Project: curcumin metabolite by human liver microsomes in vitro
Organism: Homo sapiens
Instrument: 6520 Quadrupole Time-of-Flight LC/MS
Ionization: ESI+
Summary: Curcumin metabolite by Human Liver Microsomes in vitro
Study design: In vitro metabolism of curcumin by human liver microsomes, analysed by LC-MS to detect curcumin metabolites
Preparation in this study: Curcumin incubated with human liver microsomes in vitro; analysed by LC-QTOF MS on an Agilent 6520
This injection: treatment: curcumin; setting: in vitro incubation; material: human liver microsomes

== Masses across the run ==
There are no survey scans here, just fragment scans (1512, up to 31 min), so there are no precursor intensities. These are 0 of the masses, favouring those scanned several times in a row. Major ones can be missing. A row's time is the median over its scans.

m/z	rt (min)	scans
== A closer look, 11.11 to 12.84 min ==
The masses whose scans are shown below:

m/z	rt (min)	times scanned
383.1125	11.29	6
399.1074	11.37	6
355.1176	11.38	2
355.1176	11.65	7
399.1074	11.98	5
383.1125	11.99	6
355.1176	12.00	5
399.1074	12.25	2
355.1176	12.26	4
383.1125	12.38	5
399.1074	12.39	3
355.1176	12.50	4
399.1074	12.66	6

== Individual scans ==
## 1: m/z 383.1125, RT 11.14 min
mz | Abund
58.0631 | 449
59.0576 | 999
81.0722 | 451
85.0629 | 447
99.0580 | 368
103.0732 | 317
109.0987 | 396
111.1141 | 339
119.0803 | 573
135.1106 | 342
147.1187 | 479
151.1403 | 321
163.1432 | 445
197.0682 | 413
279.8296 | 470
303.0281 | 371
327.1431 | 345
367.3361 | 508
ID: Small ions: 163.1432 C7H19N2O2+, 119.0803 C4H11N2O2+.

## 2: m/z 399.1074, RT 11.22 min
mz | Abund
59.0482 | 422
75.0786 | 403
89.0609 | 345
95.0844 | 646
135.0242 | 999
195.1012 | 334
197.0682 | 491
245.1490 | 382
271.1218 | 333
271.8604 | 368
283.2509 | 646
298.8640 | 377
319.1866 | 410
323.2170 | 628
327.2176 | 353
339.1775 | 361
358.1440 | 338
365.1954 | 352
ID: Small ions: 59.0482 C3H7O+.

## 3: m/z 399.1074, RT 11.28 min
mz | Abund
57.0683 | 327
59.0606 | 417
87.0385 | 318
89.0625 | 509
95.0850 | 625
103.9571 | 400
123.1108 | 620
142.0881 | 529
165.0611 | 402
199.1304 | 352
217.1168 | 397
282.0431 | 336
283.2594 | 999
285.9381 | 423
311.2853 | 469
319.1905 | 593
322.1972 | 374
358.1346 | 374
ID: Small ions: 95.0850 C7H11+, 59.0606 C2H7N2+.

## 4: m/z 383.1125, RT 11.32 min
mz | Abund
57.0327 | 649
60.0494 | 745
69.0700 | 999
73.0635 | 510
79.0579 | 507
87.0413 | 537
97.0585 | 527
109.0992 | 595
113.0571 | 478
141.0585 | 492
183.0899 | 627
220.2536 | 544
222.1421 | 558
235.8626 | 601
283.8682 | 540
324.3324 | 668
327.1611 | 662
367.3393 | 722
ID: Ion formula probably C21H19O7+. Much of the strong signal is not assigned to this ion.

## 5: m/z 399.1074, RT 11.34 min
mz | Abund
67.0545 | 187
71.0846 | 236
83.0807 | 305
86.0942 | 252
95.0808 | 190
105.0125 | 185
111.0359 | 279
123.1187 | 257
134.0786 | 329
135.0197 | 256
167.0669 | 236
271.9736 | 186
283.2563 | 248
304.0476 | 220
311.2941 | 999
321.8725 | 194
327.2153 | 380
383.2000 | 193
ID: Small ions: 71.0846 C5H11+, 67.0545 C5H7+.

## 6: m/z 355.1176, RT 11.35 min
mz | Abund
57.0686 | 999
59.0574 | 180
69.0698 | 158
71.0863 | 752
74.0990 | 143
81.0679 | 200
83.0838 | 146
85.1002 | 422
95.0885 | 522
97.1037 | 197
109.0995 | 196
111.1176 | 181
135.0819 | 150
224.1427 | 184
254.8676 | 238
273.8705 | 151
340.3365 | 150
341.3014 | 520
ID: Small ions: 85.1002 C6H13+, 71.0863 C5H11+, 69.0698 C5H9+.

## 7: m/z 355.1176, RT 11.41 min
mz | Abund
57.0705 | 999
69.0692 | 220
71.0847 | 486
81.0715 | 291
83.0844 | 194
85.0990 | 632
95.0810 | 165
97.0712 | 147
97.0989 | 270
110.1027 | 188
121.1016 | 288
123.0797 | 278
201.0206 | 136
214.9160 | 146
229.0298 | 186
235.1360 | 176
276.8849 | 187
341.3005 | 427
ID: Ion formula probably C20H19O6+. Much of the strong signal is not assigned to this ion.

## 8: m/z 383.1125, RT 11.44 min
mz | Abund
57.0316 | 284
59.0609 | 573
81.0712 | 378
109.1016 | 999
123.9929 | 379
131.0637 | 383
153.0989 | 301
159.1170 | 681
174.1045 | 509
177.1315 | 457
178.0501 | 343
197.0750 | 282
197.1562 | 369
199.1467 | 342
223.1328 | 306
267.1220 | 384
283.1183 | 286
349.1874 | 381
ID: Small ions: 159.1170 C12H15+, 109.1016 C8H13+, 59.0609 C2H7N2+.

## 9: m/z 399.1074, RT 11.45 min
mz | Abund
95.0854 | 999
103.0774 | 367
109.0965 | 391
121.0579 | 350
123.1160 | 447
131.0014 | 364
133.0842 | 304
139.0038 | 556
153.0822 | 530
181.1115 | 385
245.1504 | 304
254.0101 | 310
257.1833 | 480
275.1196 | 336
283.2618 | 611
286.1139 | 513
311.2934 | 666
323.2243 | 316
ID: Small ions: 123.1160 C9H15+, 95.0854 C7H11+.

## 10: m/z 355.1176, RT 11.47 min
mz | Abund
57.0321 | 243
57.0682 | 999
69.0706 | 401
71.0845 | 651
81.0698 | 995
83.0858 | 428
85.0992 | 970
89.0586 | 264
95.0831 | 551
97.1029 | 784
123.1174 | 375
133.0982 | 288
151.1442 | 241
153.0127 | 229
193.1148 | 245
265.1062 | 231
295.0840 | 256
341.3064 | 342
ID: Small ions: 123.1174 C9H15+, 89.0586 C4H9O2+, 83.0858 C6H11+, 81.0698 C6H9+, 71.0845 C5H11+, 69.0706 C5H9+. Often a marker: 89.0586 (polyethylene glycol unit); isomers are possible.

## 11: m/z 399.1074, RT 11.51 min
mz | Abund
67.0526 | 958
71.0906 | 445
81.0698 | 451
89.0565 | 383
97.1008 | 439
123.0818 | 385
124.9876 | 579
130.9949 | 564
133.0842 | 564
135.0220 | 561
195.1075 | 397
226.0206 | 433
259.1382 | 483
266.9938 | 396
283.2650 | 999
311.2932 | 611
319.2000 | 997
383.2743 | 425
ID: Small ions: 97.1008 C7H13+, 81.0698 C6H9+.

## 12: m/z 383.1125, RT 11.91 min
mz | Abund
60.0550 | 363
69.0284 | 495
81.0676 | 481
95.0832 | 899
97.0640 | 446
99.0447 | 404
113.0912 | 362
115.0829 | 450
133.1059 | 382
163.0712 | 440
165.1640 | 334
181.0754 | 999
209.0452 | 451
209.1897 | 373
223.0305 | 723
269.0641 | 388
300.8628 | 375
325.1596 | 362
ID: Ion formula probably C21H19O7+. This scan alone may not settle the call. Much of the strong signal is not assigned to this ion.

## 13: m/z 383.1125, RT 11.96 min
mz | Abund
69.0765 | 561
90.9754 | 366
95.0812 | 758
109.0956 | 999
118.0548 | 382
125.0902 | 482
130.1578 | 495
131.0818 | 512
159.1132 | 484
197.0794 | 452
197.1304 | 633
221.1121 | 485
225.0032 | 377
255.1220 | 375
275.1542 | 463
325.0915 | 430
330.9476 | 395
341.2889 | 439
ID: Ion formula probably C21H19O7+. This scan alone may not settle the call. Much of the strong signal is not assigned to this ion.

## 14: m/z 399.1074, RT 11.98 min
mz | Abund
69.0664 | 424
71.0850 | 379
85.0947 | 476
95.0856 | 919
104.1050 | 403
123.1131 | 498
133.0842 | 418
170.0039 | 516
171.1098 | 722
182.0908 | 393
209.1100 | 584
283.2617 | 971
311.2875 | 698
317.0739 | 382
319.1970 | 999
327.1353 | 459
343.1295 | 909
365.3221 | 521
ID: Small ions: 95.0856 C7H11+, 71.0850 C5H11+.

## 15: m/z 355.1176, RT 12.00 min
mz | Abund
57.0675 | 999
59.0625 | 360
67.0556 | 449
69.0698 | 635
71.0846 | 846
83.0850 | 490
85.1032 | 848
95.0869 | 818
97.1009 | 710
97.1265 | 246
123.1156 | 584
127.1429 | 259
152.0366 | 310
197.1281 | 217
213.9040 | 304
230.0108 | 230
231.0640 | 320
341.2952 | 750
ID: Ion formula probably C20H19O6+. Much of the strong signal is not assigned to this ion.

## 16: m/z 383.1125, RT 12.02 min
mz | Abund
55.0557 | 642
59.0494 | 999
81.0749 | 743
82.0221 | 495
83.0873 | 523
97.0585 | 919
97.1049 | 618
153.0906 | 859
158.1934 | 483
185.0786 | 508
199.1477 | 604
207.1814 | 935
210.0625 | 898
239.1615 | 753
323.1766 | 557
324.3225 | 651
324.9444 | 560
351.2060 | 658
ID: Ion formula probably C21H19O7+. Much of the strong signal is not assigned to this ion.

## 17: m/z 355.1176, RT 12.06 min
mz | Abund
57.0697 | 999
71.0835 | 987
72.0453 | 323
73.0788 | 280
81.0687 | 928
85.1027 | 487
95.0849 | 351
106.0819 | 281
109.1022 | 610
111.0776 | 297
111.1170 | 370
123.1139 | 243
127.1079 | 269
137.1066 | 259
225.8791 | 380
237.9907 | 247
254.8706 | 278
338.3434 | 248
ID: Ion formula probably C20H19O6+. Much of the strong signal is not assigned to this ion.

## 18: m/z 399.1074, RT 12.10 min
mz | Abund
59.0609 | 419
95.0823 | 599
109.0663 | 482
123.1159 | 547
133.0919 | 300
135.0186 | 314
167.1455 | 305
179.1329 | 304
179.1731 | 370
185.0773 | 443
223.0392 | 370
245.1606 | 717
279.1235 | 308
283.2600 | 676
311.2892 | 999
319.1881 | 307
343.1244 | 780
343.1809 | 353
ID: Small ions: 123.1159 C9H15+, 59.0609 C2H7N2+.

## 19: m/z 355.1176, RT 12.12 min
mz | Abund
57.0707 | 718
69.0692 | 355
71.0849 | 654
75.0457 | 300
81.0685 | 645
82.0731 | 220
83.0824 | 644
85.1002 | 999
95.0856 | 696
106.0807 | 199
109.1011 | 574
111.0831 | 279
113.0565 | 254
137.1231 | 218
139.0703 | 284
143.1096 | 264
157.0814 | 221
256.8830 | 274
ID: Small ions: 109.1011 C8H13+, 95.0856 C7H11+, 85.1002 C6H13+, 71.0849 C5H11+, 69.0692 C5H9+, 57.0707 C4H9+.

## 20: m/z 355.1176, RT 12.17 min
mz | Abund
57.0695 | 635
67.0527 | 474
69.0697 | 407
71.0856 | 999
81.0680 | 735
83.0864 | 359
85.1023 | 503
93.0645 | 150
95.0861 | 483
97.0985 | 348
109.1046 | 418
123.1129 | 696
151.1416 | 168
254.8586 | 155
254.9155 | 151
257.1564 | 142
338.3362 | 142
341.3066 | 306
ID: Small ions: 95.0861 C7H11+, 71.0856 C5H11+, 69.0697 C5H9+, 57.0695 C4H9+.

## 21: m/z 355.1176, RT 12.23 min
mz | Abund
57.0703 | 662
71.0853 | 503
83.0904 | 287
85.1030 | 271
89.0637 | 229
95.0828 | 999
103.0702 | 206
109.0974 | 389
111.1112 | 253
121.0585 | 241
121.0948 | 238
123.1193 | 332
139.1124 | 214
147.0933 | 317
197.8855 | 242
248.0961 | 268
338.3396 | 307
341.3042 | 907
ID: Small ions: 71.0853 C5H11+, 57.0703 C4H9+.

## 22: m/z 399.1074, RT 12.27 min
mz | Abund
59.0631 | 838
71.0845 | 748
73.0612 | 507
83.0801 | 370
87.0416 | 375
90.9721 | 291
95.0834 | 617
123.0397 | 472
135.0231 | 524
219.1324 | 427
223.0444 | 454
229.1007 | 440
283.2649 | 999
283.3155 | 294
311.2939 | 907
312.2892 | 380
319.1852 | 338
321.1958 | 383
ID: Small ions: 71.0845 C5H11+.

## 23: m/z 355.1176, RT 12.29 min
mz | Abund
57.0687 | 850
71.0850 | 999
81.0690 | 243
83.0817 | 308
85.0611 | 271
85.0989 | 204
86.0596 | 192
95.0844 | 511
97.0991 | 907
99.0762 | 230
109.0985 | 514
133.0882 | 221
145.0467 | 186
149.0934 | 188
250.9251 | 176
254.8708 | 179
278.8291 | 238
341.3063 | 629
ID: Small ions: 86.0596 C4H8NO+, 81.0690 C6H9+, 71.0850 C5H11+, 57.0687 C4H9+.

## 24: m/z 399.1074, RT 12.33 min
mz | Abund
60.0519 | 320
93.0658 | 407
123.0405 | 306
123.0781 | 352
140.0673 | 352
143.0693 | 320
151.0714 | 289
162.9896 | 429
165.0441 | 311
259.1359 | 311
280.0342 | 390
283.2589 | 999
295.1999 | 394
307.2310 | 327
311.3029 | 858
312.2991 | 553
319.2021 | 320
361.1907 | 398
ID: Unknown.

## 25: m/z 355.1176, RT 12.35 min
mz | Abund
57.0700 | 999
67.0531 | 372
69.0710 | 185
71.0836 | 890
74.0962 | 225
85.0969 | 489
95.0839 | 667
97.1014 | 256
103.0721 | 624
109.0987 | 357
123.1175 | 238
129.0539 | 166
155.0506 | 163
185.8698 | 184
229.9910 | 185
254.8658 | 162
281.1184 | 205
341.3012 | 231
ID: Ion formula probably C20H19O6+. Much of the strong signal is not assigned to this ion.

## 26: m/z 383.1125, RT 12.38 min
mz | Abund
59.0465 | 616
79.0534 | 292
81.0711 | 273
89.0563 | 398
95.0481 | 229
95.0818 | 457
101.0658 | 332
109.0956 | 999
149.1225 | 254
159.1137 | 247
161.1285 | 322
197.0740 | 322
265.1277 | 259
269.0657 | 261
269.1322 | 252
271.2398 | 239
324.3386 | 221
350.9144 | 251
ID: Small ions: 79.0534 C6H7+.

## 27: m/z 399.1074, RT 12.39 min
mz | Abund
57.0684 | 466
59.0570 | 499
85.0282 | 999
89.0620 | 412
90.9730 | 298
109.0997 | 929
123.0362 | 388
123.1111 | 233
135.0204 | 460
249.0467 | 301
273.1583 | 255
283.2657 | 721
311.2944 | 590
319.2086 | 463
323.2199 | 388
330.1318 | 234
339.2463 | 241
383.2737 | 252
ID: Small ions: 85.0282 C4H5O2+.

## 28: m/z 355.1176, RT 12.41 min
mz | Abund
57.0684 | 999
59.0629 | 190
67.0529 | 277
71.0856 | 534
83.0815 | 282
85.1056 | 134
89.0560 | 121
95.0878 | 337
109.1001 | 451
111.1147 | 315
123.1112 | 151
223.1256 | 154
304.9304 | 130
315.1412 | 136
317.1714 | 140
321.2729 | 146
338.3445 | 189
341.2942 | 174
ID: Small ions: 109.1001 C8H13+, 71.0856 C5H11+.

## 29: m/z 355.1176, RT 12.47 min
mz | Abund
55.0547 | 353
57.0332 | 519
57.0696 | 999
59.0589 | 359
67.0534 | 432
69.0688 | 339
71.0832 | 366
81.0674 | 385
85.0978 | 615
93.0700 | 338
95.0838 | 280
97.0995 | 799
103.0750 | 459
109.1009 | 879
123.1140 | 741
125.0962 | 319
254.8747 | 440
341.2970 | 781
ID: Ion formula probably C20H19O6+. Much of the strong signal is not assigned to this ion.

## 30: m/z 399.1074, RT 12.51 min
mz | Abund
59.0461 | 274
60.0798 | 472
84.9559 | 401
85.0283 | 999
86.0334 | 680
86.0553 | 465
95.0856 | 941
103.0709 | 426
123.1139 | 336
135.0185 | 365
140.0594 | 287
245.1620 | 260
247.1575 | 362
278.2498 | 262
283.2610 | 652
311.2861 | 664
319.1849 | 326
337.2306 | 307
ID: Ion formula probably C21H19O8+. Much of the strong signal is not assigned to this ion.

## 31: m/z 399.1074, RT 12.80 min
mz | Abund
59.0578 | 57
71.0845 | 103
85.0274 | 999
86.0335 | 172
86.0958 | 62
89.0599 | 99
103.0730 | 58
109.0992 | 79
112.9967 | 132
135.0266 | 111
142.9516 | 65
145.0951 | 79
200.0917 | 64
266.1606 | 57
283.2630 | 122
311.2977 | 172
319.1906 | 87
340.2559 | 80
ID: Ion formula probably C21H19O8+. (p = 0.78).
Peaks:
- 89.0599: C4H9O2+
- 85.0274: C4H5O2+
- 71.0845: C5H11+

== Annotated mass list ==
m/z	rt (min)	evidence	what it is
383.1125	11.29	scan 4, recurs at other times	tentatively C21H19O7+ (the spectrum may be mixed) (perhaps background, or a peak's tail)
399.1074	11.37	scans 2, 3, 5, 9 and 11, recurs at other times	unknown (perhaps background, or a peak's tail)
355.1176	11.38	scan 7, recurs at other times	tentatively C20H19O6+ (the spectrum may be mixed) (perhaps background, or a peak's tail)
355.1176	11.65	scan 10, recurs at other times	unknown (perhaps background, or a peak's tail)
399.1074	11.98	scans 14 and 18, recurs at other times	unknown (perhaps background, or a peak's tail)
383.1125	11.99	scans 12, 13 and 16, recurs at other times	tentatively C21H19O7+ (the spectrum may be mixed) (perhaps background, or a peak's tail)
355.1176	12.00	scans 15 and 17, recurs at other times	tentatively C20H19O6+ (the spectrum may be mixed) (perhaps background, or a peak's tail)
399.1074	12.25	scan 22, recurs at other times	unknown (perhaps background, or a peak's tail)
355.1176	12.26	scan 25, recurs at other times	tentatively C20H19O6+ (the spectrum may be mixed) (perhaps background, or a peak's tail)
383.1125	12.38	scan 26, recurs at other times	unknown (perhaps background, or a peak's tail)
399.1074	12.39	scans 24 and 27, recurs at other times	unknown (perhaps background, or a peak's tail)
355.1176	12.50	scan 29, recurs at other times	tentatively C20H19O6+ (the spectrum may be mixed) (perhaps background, or a peak's tail)
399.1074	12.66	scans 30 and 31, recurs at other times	tentatively C21H19O8+ (the spectrum may be mixed) (perhaps background, or a peak's tail)